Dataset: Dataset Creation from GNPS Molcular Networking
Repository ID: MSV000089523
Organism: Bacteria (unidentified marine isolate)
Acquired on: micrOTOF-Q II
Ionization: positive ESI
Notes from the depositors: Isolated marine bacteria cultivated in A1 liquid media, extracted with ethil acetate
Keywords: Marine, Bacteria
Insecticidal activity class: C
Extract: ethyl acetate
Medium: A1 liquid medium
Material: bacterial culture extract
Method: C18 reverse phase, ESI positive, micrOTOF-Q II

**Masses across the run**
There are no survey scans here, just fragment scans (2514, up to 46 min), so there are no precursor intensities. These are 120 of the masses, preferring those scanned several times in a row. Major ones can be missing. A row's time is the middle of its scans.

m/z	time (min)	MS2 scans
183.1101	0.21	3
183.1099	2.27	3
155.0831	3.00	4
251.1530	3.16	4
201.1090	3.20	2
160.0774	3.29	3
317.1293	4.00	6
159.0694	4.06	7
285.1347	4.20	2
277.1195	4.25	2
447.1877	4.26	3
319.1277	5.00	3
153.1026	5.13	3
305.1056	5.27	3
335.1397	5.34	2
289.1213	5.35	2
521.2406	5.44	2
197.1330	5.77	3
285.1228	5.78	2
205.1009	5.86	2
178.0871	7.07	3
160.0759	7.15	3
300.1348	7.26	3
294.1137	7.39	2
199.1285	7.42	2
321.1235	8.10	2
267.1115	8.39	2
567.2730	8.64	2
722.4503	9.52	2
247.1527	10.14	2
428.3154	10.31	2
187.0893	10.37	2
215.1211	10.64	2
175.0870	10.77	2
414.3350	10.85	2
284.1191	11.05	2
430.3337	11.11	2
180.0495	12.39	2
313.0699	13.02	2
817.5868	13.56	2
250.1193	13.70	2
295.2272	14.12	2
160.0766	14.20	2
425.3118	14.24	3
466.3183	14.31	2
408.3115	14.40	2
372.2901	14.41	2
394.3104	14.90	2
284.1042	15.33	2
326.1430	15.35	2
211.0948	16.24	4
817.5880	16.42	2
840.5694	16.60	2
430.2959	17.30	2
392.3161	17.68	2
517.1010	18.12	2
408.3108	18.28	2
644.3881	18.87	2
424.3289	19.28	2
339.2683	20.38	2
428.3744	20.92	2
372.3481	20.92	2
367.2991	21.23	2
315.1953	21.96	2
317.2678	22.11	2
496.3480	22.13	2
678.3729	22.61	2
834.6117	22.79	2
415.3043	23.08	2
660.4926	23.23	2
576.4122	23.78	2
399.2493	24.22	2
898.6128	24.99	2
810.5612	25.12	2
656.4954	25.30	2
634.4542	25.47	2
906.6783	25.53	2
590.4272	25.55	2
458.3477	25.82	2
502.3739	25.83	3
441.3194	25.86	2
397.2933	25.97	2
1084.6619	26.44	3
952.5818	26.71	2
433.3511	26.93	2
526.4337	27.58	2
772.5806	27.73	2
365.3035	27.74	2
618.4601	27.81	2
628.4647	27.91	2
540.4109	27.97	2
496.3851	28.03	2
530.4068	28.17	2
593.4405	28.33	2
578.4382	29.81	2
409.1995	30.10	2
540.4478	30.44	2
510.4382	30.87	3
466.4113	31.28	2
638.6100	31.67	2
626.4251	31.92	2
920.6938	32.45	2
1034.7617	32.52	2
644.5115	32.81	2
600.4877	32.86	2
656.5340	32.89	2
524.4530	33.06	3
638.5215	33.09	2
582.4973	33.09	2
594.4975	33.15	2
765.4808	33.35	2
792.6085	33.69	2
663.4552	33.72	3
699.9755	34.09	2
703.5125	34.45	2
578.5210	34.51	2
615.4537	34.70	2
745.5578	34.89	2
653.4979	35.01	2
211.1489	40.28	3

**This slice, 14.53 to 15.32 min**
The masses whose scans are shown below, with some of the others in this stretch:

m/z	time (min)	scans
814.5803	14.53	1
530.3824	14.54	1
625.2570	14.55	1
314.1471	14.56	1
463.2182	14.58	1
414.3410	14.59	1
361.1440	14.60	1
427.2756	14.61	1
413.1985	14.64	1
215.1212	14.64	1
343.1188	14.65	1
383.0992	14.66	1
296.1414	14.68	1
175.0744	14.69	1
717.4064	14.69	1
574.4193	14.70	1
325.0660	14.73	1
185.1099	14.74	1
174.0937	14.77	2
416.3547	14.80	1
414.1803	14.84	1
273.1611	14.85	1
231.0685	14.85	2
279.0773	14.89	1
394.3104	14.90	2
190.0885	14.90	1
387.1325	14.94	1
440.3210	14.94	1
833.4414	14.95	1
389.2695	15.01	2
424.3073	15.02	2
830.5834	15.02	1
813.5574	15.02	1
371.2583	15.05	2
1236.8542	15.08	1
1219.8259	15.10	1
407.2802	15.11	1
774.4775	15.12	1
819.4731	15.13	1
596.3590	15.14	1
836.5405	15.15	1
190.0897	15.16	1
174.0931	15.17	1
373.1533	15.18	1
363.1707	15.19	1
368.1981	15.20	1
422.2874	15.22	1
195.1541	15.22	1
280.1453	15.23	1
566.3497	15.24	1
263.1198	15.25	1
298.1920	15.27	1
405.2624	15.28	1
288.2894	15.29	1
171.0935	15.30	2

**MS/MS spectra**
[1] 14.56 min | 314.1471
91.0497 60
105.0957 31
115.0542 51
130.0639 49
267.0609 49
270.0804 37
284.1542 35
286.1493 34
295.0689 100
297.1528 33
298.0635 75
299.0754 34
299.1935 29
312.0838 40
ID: Losses from the precursor: CO to 286.1493. By mass alone: 115.0542 C9H7+.

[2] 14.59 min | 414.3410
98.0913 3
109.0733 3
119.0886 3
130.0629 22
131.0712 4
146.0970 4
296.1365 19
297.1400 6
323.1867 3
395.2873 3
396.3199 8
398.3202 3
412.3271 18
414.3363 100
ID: By mass alone: 146.0970 C10H12N+.

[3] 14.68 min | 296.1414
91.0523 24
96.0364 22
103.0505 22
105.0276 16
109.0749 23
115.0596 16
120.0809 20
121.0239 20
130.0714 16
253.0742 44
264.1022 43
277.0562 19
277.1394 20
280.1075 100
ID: Best ion formula, uncertain: C17H18N3O2+. Some main peaks are unassigned, so the spectrum may be mixed.

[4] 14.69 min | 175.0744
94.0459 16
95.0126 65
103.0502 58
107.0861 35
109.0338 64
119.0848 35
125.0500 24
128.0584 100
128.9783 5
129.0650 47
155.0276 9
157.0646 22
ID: By mass alone: 119.0848 C9H11+, 107.0861 C8H11+, 95.0126 C5H3O2+.

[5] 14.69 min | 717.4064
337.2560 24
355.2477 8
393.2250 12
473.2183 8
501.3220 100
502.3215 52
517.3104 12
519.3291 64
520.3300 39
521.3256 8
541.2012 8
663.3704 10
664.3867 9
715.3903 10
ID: Losses from the precursor: 3 H2O to 663.3704. Ranked ion formulas (unconfirmed): C43H57O9+, score 0.08.

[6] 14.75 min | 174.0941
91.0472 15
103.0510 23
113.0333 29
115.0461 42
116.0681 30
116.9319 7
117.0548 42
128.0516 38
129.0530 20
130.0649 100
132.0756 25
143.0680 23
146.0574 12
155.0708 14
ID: Losses from the precursor: C2H6O to 128.0516.

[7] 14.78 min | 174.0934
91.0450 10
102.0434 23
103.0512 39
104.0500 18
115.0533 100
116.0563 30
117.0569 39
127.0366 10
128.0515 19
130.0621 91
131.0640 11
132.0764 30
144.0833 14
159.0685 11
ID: Ion C11H12NO+, likely [M+H]+ of C11H11NO; structure open. Some main peaks are unassigned, so the spectrum may be mixed.

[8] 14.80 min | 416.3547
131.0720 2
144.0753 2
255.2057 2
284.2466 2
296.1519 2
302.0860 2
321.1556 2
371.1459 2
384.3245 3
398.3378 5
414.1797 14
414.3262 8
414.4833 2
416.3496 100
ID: Best ion formula, uncertain: C27H46NO2+.

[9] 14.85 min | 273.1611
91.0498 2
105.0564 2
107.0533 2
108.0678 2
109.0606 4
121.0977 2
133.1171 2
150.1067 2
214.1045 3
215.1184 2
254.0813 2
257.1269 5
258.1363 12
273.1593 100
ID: Best ion formula, uncertain: C16H21N2O2+. Confidence 0.64.
Peaks:
- 273.1593 precursor
- 257.1269 C15H17N2O2+ loss of CH4
- 215.1184 C13H15N2O+ loss of C3H6O
- 121.0977 C4H13N2O2+
- 91.0498 C2H7N2O2+

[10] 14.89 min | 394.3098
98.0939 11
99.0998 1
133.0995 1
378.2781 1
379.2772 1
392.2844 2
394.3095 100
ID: Ion formula C27H40NO+; adduct and structure open.

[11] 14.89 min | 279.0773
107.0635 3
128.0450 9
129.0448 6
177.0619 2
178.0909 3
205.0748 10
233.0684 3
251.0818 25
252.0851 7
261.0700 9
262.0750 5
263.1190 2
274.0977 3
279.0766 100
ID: Ion C16H11N2O3+, likely [M+H]+ of C16H10N2O3; structure open. Confidence 0.84.
Peaks:
- 279.0766 precursor
- 251.0818 C15H11N2O2+ loss of CO
- 233.0684 C15H9N2O+ loss of CH2O2
- 205.0748 C14H9N2+ loss of C2H2O3
- 129.0448 C8H5N2+

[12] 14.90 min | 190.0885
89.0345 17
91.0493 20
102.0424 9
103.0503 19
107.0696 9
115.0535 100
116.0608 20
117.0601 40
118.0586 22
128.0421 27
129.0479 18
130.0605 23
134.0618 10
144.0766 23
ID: Best ion formula, uncertain: C11H12NO2+. Some main peaks are unassigned, so the spectrum may be mixed.

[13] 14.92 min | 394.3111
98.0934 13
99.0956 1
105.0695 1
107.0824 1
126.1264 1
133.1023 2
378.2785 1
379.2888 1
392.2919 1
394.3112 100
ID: Ion formula C27H40NO+; adduct and structure open.

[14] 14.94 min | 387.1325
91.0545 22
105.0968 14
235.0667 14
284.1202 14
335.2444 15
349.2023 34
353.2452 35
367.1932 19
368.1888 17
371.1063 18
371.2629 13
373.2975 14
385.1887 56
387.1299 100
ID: By mass alone: 91.0545 C7H7+.

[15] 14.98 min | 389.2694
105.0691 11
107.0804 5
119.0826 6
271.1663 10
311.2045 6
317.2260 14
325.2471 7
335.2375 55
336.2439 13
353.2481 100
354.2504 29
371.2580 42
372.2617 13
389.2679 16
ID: Ion formula C24H37O4+; adduct and structure open. Confidence 1.00. Likely class: Steroids and steroid derivatives.
Peaks:
- 389.2679 precursor
- 371.2580 C24H35O3+ loss of H2O
- 353.2481 C24H33O2+ loss of 2 H2O
- 335.2375 C24H31O+ loss of 3 H2O
- 317.2260 C24H29+
- 271.1663 C18H23O2+
- 105.0691 C8H9+

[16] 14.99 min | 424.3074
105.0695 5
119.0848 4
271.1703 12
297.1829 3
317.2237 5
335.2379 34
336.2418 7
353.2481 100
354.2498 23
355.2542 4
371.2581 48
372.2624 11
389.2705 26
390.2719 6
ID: [M+NH4]+ of C24H38O5; probably 7-Ketodeoxycholic acid, CC(CCC(=O)O)C1CCC2C3C(=O)CC4CC(O)CCC4(C)C3CC(O)C12C or a near isomer. Confidence 0.85. Likely class: Steroids and steroid derivatives.
Peaks:
- 371.2581 C24H35O3+ loss of 2 H2O + NH3
- 353.2481 C24H33O2+
- 335.2379 C24H31O+
- 105.0695 C8H9+
Possible structures for C24H38O5 [M+NH4]+ (probability):
- 7-Ketodeoxycholic acid, CC(CCC(=O)O)C1CCC2C3C(=O)CC4CC(O)CCC4(C)C3CC(O)C12C: 47%
- other: 53%

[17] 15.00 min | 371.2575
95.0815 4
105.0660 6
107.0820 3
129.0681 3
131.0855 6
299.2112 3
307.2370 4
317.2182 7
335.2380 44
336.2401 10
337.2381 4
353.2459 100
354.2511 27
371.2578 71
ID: Elutes with scan 16, and together they fit one molecule, C24H38O5, as [M+NH4]+ there and [M+H-2H2O]+ here. The ion is then C24H35O3+.
Peaks:
- 371.2578 precursor
- 353.2459 C24H33O2+ loss of H2O
- 335.2380 C24H31O+ loss of 2 H2O
- 131.0855 C10H11+

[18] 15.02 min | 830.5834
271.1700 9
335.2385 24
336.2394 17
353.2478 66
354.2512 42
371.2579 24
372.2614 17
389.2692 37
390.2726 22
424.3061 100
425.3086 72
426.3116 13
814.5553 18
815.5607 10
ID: Comes out with scan 16, and together they fit one molecule, C24H38O5, as [M+NH4]+ there and [2M+NH4]+ here. That would make the ion C48H80NO10+.
Peaks:
- 425.3086 C21H45O8+
- 424.3061 C24H42NO5+
- 371.2579 C24H35O3+
- 353.2478 C24H33O2+
- 335.2385 C17H35O6+
- 271.1700 C18H23O2+

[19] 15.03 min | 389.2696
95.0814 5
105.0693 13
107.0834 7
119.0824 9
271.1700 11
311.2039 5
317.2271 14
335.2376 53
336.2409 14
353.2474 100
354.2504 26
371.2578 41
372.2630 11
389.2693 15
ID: Elutes with scan 16, and together they fit one molecule, C24H38O5, as [M+NH4]+ there and [M+H-H2O]+ here. That would make the ion C24H37O4+.
Peaks:
- 389.2693 precursor
- 371.2578 C24H35O3+ loss of H2O
- 353.2474 C24H33O2+ loss of 2 H2O
- 335.2376 C24H31O+ loss of 3 H2O
- 317.2271 C24H29+
- 271.1700 C18H23O2+
- 105.0693 C8H9+

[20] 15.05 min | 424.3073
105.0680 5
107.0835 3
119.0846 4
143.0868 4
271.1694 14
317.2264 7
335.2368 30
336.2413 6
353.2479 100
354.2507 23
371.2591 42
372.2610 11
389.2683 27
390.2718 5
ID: [M+NH4]+ of C24H38O5; probably 7-Ketodeoxycholic acid, CC(CCC(=O)O)C1CCC2C3C(=O)CC4CC(O)CCC4(C)C3CC(O)C12C or a near isomer. Confidence 0.85. Likely class: Steroids and steroid derivatives.
Peaks:
- 389.2683 C24H37O4+ loss of H2O + NH3
- 371.2591 C24H35O3+ loss of 2 H2O + NH3
- 353.2479 C24H33O2+
- 335.2368 C24H31O+
- 119.0846 C9H11+
- 105.0680 C8H9+
Possible structures for C24H38O5 [M+NH4]+ (probability):
- 7-Ketodeoxycholic acid, CC(CCC(=O)O)C1CCC2C3C(=O)CC4CC(O)CCC4(C)C3CC(O)C12C: 47%
- other: 53%

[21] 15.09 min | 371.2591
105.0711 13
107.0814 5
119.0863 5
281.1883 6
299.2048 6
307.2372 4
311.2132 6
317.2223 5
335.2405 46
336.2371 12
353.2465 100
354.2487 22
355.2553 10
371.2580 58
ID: Appears at about the same time as scan 16, and the two masses fit one molecule, C24H38O5, as [M+NH4]+ there and [M+H-2H2O]+ here. That would make the ion C24H35O3+.

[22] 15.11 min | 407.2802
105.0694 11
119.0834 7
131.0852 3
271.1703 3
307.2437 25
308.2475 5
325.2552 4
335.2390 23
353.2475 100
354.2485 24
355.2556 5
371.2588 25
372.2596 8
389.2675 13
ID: Ion formula C24H39O5+; adduct and structure open. Confidence 1.00. Likely class: Steroids and steroid derivatives.
Peaks:
- 389.2675 C24H37O4+ loss of H2O
- 371.2588 C24H35O3+ loss of 2 H2O
- 353.2475 C24H33O2+ loss of 3 H2O
- 105.0694 C8H9+

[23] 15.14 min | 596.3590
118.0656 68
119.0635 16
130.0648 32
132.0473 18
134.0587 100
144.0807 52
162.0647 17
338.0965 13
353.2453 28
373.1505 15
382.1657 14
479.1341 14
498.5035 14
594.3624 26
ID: By mass alone: 144.0807 C10H10N+, 130.0648 C9H8N+, 118.0656 C8H8N+.

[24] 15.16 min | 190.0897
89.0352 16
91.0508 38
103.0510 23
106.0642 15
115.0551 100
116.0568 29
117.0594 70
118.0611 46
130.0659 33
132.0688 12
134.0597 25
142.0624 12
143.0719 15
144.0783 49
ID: Losses from the precursor: C2H4O2 to 130.0659, C2H5NO2 to 115.0551.

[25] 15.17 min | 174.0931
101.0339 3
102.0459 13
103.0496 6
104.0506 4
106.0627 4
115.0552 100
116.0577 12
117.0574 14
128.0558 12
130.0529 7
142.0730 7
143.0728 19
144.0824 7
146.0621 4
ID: Best ion formula, uncertain: C11H12NO+.

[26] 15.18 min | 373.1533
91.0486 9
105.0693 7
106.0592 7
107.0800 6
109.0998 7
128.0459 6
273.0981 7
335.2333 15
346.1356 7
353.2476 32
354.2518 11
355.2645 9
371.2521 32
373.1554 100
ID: By mass alone: 107.0800 C3H11N2O2+, 105.0693 C8H9+.

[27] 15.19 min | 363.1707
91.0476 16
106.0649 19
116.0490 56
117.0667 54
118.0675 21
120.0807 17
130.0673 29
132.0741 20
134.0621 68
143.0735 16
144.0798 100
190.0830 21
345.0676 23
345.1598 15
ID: By mass alone: 144.0798 C10H10N+, 120.0807 C8H10N+, 116.0490 C8H6N+, 106.0649 C7H8N+. Ranked ion formulas (unconfirmed): C14H27N4O5S+, score 0.34.

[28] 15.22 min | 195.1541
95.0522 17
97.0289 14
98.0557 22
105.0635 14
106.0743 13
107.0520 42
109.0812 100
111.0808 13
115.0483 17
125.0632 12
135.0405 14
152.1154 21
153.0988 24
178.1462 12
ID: Unassigned.

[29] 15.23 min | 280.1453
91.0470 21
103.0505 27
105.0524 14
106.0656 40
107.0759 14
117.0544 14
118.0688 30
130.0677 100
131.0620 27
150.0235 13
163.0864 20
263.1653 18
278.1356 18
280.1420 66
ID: Best ion formula, uncertain: C17H18N3O+. Some main peaks are unassigned, so the spectrum may be mixed.

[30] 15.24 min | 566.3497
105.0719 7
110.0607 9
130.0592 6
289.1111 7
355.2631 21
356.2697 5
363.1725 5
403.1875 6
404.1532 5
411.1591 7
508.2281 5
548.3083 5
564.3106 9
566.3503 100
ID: By mass alone: 110.0607 C6H8NO+.

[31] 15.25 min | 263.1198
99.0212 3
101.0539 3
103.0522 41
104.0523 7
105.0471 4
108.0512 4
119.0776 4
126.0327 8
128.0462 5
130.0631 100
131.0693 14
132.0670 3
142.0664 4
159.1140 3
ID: Ion C17H15N2O+, likely [M+H]+ of C17H14N2O; structure open. Some main peaks are unassigned, so the spectrum may be mixed.

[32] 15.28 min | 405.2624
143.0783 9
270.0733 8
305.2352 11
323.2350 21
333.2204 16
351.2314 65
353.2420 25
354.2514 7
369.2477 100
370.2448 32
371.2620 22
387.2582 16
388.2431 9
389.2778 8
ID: Ion formula C24H37O5+; adduct and structure open. This scan alone may not settle the call. Some main peaks are unassigned, so the spectrum may be mixed.

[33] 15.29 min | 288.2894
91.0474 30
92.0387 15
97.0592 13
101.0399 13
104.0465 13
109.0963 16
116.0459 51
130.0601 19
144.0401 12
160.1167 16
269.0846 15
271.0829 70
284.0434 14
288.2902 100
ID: Best ion formula, uncertain: C17H38NO2+. This scan alone may not settle the call. Some main peaks are unassigned, so the spectrum may be mixed.

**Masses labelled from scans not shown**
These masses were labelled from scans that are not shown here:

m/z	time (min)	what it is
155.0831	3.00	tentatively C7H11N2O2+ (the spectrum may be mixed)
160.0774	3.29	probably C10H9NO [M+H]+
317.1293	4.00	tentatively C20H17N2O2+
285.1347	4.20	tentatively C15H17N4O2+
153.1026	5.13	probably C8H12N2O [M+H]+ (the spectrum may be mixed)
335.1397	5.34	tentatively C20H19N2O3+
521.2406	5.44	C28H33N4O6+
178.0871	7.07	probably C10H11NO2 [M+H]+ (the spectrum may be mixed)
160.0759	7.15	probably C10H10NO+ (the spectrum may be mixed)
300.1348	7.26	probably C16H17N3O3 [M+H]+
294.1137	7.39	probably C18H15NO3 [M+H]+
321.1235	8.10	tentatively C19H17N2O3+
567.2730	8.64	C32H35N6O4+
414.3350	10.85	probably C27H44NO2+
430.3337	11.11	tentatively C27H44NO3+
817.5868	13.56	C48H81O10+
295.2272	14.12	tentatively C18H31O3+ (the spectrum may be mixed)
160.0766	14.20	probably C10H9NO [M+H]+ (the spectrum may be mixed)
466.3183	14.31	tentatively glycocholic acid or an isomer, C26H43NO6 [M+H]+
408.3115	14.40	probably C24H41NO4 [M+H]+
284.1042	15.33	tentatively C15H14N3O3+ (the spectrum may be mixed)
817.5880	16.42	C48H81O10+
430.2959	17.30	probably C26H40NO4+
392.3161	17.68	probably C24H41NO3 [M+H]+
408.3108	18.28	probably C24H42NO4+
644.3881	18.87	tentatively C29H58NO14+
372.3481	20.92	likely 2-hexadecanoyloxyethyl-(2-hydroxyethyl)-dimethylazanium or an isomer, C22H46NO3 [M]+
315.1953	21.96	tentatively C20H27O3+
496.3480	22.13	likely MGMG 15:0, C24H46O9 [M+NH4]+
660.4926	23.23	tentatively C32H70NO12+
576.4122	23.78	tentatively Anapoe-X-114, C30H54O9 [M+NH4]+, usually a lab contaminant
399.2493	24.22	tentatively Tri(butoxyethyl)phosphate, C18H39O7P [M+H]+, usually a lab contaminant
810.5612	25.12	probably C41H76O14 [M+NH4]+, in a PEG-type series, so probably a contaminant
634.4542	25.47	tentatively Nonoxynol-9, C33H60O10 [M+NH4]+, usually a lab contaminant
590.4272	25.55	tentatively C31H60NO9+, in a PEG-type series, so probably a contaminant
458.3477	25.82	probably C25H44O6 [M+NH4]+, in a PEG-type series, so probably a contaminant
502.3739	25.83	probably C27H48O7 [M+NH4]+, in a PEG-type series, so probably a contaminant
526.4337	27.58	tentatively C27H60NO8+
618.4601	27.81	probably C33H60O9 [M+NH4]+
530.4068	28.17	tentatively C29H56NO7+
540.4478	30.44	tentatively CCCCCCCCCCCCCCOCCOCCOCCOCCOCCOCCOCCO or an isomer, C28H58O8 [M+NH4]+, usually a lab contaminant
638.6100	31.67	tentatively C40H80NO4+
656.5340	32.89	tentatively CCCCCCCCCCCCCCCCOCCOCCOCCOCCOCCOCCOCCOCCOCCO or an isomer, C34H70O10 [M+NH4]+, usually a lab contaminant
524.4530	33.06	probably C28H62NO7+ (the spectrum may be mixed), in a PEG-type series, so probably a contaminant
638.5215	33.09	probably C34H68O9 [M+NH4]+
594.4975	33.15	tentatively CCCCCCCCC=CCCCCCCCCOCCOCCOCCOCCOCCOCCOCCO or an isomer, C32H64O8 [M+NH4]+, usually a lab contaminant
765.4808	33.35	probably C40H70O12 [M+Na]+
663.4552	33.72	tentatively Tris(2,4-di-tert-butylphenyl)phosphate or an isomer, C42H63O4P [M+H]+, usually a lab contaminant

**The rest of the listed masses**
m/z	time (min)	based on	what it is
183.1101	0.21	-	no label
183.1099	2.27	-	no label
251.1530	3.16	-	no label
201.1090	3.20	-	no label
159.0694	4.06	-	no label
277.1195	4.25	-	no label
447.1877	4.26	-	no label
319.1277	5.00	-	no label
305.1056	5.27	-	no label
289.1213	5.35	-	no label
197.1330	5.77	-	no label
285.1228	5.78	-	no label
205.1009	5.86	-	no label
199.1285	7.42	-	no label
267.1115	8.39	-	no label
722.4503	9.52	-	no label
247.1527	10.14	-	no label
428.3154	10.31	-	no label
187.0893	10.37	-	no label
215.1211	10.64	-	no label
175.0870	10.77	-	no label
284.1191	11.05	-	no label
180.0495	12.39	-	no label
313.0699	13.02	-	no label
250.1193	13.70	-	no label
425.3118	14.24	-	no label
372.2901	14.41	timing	probably [M+H-2H2O]+ of the molecule that gives 408.3115 (C24H41NO4)
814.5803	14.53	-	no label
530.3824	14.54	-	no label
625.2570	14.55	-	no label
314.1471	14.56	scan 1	no label
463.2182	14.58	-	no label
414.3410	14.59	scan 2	no label
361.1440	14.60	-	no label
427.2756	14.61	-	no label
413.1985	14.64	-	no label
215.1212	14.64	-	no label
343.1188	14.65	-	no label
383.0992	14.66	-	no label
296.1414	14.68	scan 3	tentatively C17H18N3O2+ (the spectrum may be mixed)
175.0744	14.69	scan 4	no label
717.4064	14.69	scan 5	no label
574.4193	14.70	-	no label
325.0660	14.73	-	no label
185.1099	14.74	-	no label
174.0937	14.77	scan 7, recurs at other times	probably C11H11NO [M+H]+ (the spectrum may be mixed) (perhaps background, or a peak's tail)
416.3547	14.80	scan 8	tentatively C27H46NO2+
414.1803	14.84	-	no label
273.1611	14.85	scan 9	tentatively C16H21N2O2+
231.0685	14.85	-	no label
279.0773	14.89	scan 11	probably C16H10N2O3 [M+H]+
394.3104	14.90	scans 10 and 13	probably C27H40NO+
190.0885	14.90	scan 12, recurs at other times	tentatively C11H12NO2+ (the spectrum may be mixed) (perhaps background, or a peak's tail)
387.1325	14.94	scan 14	no label
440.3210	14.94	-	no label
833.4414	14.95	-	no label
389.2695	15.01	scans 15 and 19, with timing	probably [M+H-H2O]+ of the molecule that gives 424.3073 (likely 7-Ketodeoxycholic acid or an isomer)
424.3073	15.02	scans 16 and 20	likely 7-Ketodeoxycholic acid or an isomer, C24H38O5 [M+NH4]+
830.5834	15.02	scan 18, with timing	probably [2M+NH4]+ of the molecule that gives 424.3073 (likely 7-Ketodeoxycholic acid or an isomer)
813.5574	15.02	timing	probably [2M+H]+ of the molecule that gives 424.3073 (likely 7-Ketodeoxycholic acid or an isomer)
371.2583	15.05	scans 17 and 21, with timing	probably [M+H-2H2O]+ of the molecule that gives 424.3073 (likely 7-Ketodeoxycholic acid or an isomer)
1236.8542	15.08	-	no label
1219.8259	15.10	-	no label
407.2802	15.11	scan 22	C24H39O5+
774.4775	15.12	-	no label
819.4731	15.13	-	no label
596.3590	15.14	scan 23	no label
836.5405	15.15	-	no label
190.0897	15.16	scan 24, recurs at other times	no label (perhaps background, or a peak's tail)
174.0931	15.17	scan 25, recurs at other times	tentatively C11H12NO+ (perhaps background, or a peak's tail)
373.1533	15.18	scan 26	no label
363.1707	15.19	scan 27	no label
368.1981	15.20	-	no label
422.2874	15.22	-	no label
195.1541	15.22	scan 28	no label
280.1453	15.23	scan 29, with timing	probably [M+NH4]+ of the molecule that gives 263.1198 (C17H14N2O)
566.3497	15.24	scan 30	no label
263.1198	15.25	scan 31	probably C17H14N2O [M+H]+ (the spectrum may be mixed)
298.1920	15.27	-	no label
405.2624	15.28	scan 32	probably C24H37O5+ (the spectrum may be mixed)
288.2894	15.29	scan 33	tentatively C17H38NO2+ (the spectrum may be mixed)
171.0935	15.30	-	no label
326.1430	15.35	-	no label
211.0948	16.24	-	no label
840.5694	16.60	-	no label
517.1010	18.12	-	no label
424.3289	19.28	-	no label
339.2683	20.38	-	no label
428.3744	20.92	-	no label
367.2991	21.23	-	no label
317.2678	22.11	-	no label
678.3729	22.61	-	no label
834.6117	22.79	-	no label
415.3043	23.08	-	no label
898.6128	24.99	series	probably a PEG-type polymer or detergent, one of a series 44.026 Da apart in neutral mass
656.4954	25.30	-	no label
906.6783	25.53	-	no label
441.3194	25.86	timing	probably [M+H]+ of the molecule that gives 458.3477 (C25H44O6), in a PEG-type series, so probably a contaminant
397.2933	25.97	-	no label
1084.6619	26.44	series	probably a PEG-type polymer or detergent, one of a series 44.026 Da apart in neutral mass
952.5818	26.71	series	probably a PEG-type polymer or detergent, one of a series 44.026 Da apart in neutral mass
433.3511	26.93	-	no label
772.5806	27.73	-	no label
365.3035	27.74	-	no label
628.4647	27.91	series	probably a PEG-type polymer or detergent, one of a series 44.026 Da apart in neutral mass
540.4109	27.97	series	probably a PEG-type polymer or detergent, one of a series 44.026 Da apart in neutral mass
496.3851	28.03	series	probably a PEG-type polymer or detergent, one of a series 44.026 Da apart in neutral mass
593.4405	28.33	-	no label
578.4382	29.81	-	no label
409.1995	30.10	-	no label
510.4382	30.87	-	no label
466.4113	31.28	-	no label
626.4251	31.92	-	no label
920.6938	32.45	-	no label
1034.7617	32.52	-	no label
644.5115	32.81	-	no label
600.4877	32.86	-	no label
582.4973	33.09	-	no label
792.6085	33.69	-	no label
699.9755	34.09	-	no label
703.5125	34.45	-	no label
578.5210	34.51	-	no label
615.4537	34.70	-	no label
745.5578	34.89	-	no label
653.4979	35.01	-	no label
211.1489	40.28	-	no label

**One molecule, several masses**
- At 14.40 min, 2 masses probably come from one molecule, C24H41NO4: 408.3115 [M+H]+ and 372.2901 [M+H-2H2O]+.
- At 15.02 min, 5 masses probably come from one molecule, likely 7-Ketodeoxycholic acid or an isomer (C24H38O5): 424.3073 [M+NH4]+, 389.2695 [M+H-H2O]+, 371.2583 [M+H-2H2O]+, 813.5574 [2M+H]+ and 830.5834 [2M+NH4]+.
- At 15.25 min, 2 masses probably come from one molecule, C17H14N2O: 263.1198 [M+H]+ and 280.1453 [M+NH4]+.
- At 25.82 min, 2 masses probably come from one molecule, C25H44O6, in a PEG-type series, so probably a contaminant: 458.3477 [M+NH4]+ and 441.3194 [M+H]+.